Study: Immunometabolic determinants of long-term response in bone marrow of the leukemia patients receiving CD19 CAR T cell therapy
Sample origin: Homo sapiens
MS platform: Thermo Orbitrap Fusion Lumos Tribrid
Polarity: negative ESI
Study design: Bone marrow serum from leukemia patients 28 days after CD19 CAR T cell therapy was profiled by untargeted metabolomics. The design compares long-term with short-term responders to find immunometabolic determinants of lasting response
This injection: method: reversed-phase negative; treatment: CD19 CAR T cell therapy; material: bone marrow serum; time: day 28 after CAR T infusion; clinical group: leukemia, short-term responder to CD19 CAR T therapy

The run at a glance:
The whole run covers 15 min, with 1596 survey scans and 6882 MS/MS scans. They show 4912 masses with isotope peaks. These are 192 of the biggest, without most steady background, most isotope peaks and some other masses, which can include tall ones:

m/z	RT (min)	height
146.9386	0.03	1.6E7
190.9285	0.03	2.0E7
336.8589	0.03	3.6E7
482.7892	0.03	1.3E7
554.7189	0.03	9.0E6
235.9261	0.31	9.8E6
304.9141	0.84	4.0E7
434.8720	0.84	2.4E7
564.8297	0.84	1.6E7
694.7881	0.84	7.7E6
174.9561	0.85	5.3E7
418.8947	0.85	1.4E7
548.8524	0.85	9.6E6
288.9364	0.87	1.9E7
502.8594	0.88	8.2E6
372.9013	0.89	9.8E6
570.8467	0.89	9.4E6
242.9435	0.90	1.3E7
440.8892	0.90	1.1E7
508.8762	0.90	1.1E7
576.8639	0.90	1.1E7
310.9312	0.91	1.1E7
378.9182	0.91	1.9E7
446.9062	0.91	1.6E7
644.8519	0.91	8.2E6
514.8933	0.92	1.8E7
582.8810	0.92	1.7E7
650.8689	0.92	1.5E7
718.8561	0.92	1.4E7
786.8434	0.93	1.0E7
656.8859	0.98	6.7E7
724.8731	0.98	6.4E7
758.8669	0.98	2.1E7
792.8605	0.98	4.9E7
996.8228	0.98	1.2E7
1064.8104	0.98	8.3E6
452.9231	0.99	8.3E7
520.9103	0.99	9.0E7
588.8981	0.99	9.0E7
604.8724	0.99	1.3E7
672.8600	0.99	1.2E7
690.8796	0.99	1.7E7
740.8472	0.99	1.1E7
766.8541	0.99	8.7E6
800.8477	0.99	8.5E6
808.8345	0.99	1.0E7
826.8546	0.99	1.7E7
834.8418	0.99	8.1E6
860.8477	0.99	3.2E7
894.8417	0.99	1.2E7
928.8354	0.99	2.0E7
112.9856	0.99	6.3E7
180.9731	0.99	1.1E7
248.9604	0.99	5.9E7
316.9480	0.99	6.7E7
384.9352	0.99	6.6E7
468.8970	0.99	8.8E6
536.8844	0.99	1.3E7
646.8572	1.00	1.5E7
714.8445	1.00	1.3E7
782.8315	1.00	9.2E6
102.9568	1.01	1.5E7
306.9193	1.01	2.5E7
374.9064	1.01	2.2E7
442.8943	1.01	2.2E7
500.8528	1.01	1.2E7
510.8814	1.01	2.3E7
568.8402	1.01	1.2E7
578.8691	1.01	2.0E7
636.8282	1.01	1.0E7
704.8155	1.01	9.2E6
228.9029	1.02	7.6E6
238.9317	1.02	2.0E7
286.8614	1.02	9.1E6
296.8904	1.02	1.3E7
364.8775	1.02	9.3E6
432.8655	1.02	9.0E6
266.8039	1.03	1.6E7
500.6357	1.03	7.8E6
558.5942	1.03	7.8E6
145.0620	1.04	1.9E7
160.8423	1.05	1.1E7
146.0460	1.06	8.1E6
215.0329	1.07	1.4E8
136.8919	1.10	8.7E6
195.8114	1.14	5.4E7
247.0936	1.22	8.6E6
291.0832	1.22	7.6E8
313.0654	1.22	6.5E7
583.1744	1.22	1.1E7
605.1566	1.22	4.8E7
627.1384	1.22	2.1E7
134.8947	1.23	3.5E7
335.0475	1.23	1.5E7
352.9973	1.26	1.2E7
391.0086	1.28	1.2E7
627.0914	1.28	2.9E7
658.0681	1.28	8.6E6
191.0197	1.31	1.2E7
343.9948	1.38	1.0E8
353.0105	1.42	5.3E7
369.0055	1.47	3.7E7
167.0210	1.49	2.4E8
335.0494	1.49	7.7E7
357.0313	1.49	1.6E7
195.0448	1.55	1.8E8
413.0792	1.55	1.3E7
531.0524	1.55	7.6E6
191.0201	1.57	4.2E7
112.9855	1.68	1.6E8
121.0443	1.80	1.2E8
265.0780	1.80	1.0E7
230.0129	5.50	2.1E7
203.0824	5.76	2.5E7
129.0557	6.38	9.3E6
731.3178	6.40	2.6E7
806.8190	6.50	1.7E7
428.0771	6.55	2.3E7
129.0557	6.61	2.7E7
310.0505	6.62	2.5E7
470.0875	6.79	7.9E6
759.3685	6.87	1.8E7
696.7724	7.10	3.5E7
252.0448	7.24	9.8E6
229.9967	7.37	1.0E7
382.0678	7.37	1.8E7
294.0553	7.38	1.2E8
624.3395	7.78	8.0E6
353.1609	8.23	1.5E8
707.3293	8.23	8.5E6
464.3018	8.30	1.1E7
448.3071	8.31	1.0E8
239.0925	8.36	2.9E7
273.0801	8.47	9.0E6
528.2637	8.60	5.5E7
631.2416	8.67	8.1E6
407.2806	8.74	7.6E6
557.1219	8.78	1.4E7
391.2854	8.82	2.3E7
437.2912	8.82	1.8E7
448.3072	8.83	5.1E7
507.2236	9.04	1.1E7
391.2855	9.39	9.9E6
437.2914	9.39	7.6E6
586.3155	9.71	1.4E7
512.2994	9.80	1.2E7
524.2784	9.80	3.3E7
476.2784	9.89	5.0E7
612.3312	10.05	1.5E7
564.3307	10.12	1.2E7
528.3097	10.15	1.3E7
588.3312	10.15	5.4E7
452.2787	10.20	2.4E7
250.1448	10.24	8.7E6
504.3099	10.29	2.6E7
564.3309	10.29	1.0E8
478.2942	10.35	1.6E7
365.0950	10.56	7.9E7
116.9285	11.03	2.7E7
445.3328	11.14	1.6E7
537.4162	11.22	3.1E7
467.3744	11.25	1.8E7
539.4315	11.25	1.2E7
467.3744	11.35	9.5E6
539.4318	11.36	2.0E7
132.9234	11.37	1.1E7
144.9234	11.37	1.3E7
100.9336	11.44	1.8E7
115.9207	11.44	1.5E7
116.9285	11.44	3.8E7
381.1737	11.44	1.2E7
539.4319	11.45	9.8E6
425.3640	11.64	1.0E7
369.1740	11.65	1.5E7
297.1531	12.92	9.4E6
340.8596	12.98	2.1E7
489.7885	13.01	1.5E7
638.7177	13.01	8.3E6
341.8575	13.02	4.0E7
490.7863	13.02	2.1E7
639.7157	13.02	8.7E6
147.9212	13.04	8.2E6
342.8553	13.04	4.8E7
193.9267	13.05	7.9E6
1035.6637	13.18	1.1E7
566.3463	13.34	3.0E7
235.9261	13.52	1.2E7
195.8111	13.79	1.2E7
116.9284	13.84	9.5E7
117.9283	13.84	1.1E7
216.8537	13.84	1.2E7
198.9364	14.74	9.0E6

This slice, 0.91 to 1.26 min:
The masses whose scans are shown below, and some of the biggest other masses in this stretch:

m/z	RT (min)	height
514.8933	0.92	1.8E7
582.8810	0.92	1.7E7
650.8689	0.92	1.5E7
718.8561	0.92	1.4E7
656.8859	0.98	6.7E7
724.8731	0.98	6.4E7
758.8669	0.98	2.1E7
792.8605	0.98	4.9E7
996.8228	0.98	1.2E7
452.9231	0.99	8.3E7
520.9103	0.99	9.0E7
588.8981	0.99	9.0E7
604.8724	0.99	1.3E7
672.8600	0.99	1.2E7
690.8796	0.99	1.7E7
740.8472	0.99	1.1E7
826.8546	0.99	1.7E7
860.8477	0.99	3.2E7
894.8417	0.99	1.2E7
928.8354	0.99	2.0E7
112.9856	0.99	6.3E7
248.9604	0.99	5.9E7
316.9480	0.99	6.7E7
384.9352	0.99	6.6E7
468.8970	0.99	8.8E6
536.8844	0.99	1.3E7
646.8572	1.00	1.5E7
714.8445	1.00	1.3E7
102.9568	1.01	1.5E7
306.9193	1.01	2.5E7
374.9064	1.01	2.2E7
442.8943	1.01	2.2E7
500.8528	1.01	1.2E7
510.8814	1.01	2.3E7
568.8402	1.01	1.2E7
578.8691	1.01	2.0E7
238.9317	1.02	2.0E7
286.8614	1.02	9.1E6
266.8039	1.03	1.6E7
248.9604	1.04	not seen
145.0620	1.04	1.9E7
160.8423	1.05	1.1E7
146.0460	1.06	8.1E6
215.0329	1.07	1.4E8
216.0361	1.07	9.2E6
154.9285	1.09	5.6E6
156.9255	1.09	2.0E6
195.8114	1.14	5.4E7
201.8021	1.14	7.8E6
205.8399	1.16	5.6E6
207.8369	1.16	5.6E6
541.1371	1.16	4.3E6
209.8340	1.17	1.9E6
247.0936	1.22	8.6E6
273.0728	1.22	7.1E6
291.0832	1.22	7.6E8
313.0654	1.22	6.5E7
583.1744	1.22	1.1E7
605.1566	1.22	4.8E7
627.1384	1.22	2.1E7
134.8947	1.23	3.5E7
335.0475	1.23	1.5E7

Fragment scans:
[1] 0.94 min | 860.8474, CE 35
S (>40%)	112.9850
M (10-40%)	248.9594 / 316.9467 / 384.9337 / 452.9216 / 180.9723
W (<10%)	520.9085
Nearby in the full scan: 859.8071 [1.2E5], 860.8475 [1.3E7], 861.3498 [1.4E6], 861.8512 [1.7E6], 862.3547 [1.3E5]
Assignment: Likely salt cluster ion: C13H9O22F6Na10-.

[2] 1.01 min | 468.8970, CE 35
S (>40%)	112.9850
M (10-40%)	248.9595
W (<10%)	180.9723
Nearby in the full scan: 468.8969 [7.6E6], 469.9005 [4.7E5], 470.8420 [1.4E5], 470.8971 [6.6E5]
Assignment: Likely salt cluster ion: C7H3O10F6Na3K-.

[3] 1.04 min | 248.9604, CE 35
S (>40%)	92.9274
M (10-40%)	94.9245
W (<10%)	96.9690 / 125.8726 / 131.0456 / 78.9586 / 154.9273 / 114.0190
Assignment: Likely inorganic or metal-containing ion.

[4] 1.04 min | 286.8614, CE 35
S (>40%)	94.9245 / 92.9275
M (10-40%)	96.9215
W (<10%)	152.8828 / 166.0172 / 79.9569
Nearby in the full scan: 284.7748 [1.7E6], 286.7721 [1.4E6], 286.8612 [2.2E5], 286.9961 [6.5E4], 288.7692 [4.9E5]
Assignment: Likely inorganic or metal-containing ion. The spectrum may be mixed.

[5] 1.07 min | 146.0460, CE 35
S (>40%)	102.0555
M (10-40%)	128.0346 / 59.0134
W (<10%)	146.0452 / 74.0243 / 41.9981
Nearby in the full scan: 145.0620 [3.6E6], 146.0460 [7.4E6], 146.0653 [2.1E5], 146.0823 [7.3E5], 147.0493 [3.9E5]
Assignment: Level 2: glutamic acid | C5H9NO4 | [M-H]- | C(=O)(O)CCC(N)C(=O)O.
Peak formulas, by exact mass:
146.0452 = C5H8NO4- precursor
128.0346 = C5H6NO3-
102.0555 = C4H8NO2-
74.0243 = C2H4NO2- glycinate
41.9981 = CNO-

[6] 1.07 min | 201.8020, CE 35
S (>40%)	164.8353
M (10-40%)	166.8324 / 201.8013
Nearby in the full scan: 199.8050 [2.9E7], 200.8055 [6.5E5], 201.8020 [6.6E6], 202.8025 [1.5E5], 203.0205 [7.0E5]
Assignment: Likely inorganic or metal-containing ion.

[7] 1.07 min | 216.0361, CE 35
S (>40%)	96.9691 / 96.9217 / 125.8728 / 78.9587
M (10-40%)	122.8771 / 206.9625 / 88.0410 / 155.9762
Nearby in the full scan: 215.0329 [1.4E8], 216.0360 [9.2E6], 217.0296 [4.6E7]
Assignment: Likely inorganic or metal-containing ion.

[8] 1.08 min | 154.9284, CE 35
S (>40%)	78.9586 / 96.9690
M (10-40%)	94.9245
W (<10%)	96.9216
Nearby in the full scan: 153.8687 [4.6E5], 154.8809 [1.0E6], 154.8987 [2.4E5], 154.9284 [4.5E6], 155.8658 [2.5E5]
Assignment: Likely inorganic or metal-containing ion.

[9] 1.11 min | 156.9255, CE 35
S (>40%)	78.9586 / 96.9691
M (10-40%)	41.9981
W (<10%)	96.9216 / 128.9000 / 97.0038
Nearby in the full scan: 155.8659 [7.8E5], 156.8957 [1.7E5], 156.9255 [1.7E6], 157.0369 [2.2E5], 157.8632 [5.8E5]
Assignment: Likely inorganic or metal-containing ion.

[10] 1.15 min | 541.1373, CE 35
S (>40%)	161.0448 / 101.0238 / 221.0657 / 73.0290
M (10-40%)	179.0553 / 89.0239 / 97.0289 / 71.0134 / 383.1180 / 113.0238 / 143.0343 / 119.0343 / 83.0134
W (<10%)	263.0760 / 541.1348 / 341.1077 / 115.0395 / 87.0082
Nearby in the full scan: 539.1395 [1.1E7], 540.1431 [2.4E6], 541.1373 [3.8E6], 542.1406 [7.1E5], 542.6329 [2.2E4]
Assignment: No formula scored well. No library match.

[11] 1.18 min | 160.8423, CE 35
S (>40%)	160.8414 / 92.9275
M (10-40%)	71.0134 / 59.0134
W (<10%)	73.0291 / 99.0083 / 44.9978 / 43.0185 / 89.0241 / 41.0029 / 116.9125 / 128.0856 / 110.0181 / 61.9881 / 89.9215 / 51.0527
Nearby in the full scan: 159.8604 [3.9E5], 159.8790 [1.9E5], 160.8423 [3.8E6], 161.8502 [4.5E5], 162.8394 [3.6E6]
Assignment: Likely inorganic or metal-containing ion. A better scan would help confirm this.

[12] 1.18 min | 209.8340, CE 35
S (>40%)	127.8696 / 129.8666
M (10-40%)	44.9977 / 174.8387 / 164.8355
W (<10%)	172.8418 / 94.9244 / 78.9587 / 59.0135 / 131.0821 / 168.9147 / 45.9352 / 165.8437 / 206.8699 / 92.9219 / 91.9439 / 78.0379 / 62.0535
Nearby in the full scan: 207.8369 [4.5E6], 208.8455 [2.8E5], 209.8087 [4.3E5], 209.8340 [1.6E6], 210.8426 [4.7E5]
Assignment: Likely inorganic or metal-containing ion.

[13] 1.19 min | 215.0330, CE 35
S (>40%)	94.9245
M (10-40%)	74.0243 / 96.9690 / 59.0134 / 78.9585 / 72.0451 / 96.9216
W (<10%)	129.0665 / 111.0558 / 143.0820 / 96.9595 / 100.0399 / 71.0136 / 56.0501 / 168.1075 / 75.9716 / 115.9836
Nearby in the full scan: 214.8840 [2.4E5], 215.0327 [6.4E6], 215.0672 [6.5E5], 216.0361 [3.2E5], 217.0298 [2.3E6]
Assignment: Tentative composition C5H12O7P-. This spectrum alone may not be enough to confirm it. Some main peaks are unassigned, so the spectrum may be mixed.

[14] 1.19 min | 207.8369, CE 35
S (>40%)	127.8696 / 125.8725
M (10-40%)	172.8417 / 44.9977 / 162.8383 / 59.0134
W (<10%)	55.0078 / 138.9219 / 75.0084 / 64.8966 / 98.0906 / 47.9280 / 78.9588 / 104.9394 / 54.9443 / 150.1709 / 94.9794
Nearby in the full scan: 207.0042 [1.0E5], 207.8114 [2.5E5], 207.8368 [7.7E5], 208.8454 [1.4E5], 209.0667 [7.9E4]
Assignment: Likely inorganic or metal-containing ion.

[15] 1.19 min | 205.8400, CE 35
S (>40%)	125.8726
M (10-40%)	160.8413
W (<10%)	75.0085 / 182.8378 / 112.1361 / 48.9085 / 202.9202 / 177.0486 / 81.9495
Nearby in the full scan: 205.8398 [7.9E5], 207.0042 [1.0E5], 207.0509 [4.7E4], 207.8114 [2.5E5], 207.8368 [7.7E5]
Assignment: Likely inorganic or metal-containing ion. A better scan would help confirm this.

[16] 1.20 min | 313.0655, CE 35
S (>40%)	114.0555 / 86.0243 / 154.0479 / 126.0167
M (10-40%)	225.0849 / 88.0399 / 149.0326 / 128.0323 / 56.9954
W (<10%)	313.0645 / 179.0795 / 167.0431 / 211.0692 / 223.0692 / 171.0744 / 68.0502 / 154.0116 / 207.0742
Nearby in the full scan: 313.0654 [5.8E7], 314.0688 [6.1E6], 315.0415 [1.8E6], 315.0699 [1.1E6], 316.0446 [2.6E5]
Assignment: Tentatively EDTA, O=C(O)CN(CCN(CC(=O)O)CC(=O)O)CC(=O)O (C10H16N2O8, [M+Na-2H]-). Another ion of the same compound would help confirm this.
Peak formulas, by exact mass:
313.0645 = C10H14N2NaO8- precursor
225.0849 = C8H14N2NaO4-
223.0692 = C8H12N2NaO4-
211.0692 = C7H12N2NaO4-
207.0742 = C8H12N2NaO3-
179.0795 = C7H12N2NaO2-
167.0431 = C5H8N2NaO3-
154.0479 = C5H9NNaO3-
154.0116 = C4H5NNaO4-
149.0326 = C5H6N2NaO2-
128.0323 = C3H7NNaO3-
126.0167 = C3H5NNaO3-
114.0555 = C5H8NO2-
88.0399 = C3H6NO2-
86.0243 = C3H4NO2-
68.0502 = C4H6N-
56.9954 = H2NaO2-

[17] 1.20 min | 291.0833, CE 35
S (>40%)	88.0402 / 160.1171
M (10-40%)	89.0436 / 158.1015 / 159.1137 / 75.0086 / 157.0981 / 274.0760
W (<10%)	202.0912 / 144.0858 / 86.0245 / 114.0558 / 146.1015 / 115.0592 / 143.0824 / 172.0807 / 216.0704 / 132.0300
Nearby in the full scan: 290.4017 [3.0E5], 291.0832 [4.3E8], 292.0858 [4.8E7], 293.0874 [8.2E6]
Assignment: Appears at about the same time as scan 16, and together they fit one molecule, C10H16N2O8, as [M+Na-2H]- there and [M-H]- here. [M-H]- of C10H16N2O8; probably EDTA, O=C(O)CN(CCN(CC(=O)O)CC(=O)O)CC(=O)O or a near isomer.
Peak formulas, by exact mass:
159.1137 = C7H15N2O2-
157.0981 = C7H13N2O2-
143.0824 = C6H11N2O2-
132.0300 = C4H6NO4-
114.0558 = C5H8NO2-
88.0402 = C3H6NO2-
86.0245 = C3H4NO2-
75.0086 = C2H3O3-
Structure candidates for C10H16N2O8 [M-H]-, most likely first:
EDTA, O=C(O)CN(CCN(CC(=O)O)CC(=O)O)CC(=O)O, p=44%
CC(N(CC(=O)O)CC(=O)O)N(CC(=O)O)CC(=O)O, p=5%
O=COCN(CCN(CC(=O)O)CC(=O)O)CC(=O)O, p=4%
other, p=47%

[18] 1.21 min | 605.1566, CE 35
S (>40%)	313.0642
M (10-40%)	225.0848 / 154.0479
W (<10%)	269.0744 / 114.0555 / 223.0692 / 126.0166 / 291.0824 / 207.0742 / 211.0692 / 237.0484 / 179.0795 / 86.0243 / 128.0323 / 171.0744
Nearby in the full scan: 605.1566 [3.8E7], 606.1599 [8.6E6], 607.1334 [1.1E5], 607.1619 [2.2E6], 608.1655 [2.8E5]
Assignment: Appears at about the same time as scan 17, and together they fit one molecule, C10H16N2O8, as [M-H]- there and [2M+Na-2H]- here. So this ion is probably C20H30N4NaO16-.
Peak formulas, by exact mass:
313.0642 = C10H14N2NaO8-
269.0744 = C9H14N2NaO6-
225.0848 = C8H14N2NaO4-
223.0692 = C8H12N2NaO4-
154.0479 = C5H9NNaO3-
126.0166 = C3H5NNaO3-
114.0555 = C5H8NO2-

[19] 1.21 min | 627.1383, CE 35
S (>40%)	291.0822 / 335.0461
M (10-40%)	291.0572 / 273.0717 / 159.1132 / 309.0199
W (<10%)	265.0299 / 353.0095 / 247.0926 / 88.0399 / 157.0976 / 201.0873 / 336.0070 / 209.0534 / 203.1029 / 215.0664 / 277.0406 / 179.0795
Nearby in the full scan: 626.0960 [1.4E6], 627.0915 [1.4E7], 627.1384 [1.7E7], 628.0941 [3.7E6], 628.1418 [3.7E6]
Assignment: No formula scored well. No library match.

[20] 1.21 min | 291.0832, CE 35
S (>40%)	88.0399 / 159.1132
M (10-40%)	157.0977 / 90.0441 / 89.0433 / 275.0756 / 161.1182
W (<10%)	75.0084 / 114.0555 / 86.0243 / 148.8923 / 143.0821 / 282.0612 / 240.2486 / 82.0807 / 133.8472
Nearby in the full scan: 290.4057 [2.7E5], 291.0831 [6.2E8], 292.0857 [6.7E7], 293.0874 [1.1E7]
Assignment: Comes out with scan 16, and the two masses fit one molecule, C10H16N2O8, as [M+Na-2H]- there and [M-H]- here. Likely EDTA, O=C(O)CN(CCN(CC(=O)O)CC(=O)O)CC(=O)O (C10H16N2O8, [M-H]-).
Peak formulas, by exact mass:
159.1132 = C7H15N2O2-
157.0977 = C7H13N2O2-
143.0821 = C6H11N2O2-
114.0555 = C5H8NO2-
88.0399 = C3H6NO2-
86.0243 = C3H4NO2-
75.0084 = C2H3O3-
Structure candidates for C10H16N2O8 [M-H]-, most likely first:
EDTA, O=C(O)CN(CCN(CC(=O)O)CC(=O)O)CC(=O)O, p=70%
other, p=30%

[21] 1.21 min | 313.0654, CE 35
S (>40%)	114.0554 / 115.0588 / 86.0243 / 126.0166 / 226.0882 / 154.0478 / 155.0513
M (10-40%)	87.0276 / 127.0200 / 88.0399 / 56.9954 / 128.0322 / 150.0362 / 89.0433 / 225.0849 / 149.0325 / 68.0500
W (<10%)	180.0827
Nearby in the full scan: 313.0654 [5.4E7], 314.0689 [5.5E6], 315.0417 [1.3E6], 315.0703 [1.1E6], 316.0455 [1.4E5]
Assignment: Comes out with scan 17, and together they fit one molecule, C10H16N2O8, as [M-H]- there and [M+Na-2H]- here. Tentatively EDTA, O=C(O)CN(CCN(CC(=O)O)CC(=O)O)CC(=O)O (C10H16N2O8, [M+Na-2H]-). Another ion of the same compound would help confirm this.
Peak formulas, by exact mass:
225.0849 = C8H14N2NaO4-
154.0478 = C5H9NNaO3-
149.0325 = C5H6N2NaO2-
128.0322 = C3H7NNaO3-
126.0166 = C3H5NNaO3-
114.0554 = C5H8NO2-
88.0399 = C3H6NO2-
86.0243 = C3H4NO2-
68.0500 = C4H6N-
56.9954 = H2NaO2-

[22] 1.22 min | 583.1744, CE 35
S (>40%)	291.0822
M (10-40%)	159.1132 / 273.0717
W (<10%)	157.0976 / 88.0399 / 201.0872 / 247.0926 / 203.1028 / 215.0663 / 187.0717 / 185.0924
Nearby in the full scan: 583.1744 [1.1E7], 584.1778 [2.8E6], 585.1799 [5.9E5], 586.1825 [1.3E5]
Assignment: Elutes with scan 17, and the two masses fit one molecule, C10H16N2O8, as [M-H]- there and [2M-H]- here. So this ion is probably C20H31N4O16-.
Peak formulas, by exact mass:
291.0822 = C10H15N2O8-
273.0717 = C10H13N2O7-
247.0926 = C9H15N2O6-
201.0872 = C8H13N2O4-
159.1132 = C7H15N2O2-
157.0976 = C7H13N2O2-
88.0399 = C3H6NO2-

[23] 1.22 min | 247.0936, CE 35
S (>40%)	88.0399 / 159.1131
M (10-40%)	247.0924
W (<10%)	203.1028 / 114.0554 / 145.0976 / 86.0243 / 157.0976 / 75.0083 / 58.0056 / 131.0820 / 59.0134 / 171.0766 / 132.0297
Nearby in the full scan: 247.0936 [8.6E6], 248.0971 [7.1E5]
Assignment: Likely 2-[2-[bis(carboxymethyl)amino]ethyl-methylamino]acetic acid, CN(CCN(CC(=O)O)CC(=O)O)CC(=O)O (C9H16N2O6, [M-H]-). Class: Carboxylic acids and derivatives.
Peak formulas, by exact mass:
247.0924 = C9H15N2O6- precursor
203.1028 = C8H15N2O4-
159.1131 = C7H15N2O2-
157.0976 = C7H13N2O2-
145.0976 = C6H13N2O2-
114.0554 = C5H8NO2- (*CCN(C)CC(=O)O)
88.0399 = C3H6NO2-
86.0243 = C3H4NO2-
75.0083 = C2H3O3-
Structure candidates for C9H16N2O6 [M-H]-, most likely first:
2-[2-[bis(carboxymethyl)amino]ethyl-methylamino]acetic acid, CN(CCN(CC(=O)O)CC(=O)O)CC(=O)O, p=76%
other, p=24%

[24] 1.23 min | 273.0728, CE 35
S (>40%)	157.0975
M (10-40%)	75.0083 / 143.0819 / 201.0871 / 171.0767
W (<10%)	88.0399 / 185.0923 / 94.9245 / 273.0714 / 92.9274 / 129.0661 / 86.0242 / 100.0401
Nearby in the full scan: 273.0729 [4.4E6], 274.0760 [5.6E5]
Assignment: Comes out with scan 17, and the two masses fit one molecule, C10H16N2O8, as [M-H]- there and [M-H-H2O]- here. The ion is then C10H13N2O7-.
Peak formulas, by exact mass:
273.0714 = C10H13N2O7- precursor
201.0871 = C8H13N2O4-
185.0923 = C8H13N2O3-
171.0767 = C7H11N2O3-
157.0975 = C7H13N2O2-
143.0819 = C6H11N2O2-
88.0399 = C3H6NO2-
75.0083 = C2H3O3-

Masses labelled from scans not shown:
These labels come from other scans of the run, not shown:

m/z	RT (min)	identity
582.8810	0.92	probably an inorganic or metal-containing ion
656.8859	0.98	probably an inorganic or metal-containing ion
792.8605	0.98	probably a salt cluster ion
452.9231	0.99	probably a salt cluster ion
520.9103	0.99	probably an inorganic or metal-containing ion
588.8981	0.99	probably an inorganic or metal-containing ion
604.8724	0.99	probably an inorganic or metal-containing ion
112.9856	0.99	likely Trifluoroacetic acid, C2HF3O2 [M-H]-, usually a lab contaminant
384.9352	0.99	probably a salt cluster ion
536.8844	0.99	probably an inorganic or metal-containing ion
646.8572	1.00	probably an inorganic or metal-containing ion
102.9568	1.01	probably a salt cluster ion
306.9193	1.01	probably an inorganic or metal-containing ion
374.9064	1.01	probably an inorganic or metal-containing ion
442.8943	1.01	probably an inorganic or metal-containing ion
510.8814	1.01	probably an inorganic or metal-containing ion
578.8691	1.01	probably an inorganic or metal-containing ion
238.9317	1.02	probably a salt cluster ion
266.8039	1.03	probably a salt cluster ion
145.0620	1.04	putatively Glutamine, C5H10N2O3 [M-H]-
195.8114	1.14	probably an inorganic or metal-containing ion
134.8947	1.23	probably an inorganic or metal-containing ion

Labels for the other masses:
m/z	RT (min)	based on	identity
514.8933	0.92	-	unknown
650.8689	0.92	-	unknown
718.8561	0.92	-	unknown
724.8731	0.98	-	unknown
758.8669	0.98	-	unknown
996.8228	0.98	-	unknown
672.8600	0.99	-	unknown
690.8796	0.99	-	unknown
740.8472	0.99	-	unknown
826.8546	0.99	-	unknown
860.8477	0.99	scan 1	probably a salt cluster ion
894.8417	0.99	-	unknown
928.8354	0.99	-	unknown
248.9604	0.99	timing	probably [2M+Na-2H]- of the molecule that gives 112.9856 (likely Trifluoroacetic acid), usually a lab contaminant
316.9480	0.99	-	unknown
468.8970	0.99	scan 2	probably a salt cluster ion
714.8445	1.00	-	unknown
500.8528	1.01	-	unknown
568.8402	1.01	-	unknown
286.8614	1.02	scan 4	probably an inorganic or metal-containing ion
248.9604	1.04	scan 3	probably an inorganic or metal-containing ion (not in the survey scan, so doubtful)
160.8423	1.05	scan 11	probably an inorganic or metal-containing ion
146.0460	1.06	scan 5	putatively glutamic acid, C5H9NO4 [M-H]-
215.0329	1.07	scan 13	tentatively C5H12O7P- (the spectrum may be mixed)
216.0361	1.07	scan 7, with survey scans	probably an isotope peak of 215.0329
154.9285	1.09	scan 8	probably an inorganic or metal-containing ion
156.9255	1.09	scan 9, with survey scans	probably an isotope peak of 154.9285
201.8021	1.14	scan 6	probably an inorganic or metal-containing ion
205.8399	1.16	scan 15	probably an inorganic or metal-containing ion
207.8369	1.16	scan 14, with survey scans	probably an isotope peak of 205.8399
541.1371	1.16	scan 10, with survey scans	probably an isotope peak of 539.1393
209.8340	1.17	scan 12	probably an inorganic or metal-containing ion
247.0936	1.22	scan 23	likely 2-[2-[bis(carboxymethyl)amino]ethyl-methylamino]acetic acid, C9H16N2O6 [M-H]-, usually a lab contaminant
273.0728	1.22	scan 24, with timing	probably [M-H-H2O]- of the molecule that gives 291.0832 (likely EDTA or an isomer), usually a lab contaminant
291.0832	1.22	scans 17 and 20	likely EDTA or an isomer, C10H16N2O8 [M-H]-, usually a lab contaminant
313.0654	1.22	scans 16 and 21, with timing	probably [M+Na-2H]- of the molecule that gives 291.0832 (likely EDTA or an isomer), usually a lab contaminant
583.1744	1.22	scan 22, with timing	probably [2M-H]- of the molecule that gives 291.0832 (likely EDTA or an isomer), usually a lab contaminant
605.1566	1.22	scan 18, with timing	probably [2M+Na-2H]- of the molecule that gives 291.0832 (likely EDTA or an isomer), usually a lab contaminant
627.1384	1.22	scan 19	unknown
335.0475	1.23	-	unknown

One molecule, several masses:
- At 0.99 min, 2 masses probably come from one molecule, likely Trifluoroacetic acid (C2HF3O2), usually a lab contaminant: 112.9856 [M-H]- and 248.9604 [2M+Na-2H]-.
- At 1.22 min, 5 masses probably come from one molecule, likely EDTA or an isomer (C10H16N2O8), usually a lab contaminant: 291.0832 [M-H]-, 313.0654 [M+Na-2H]-, 273.0728 [M-H-H2O]-, 583.1744 [2M-H]- and 605.1566 [2M+Na-2H]-.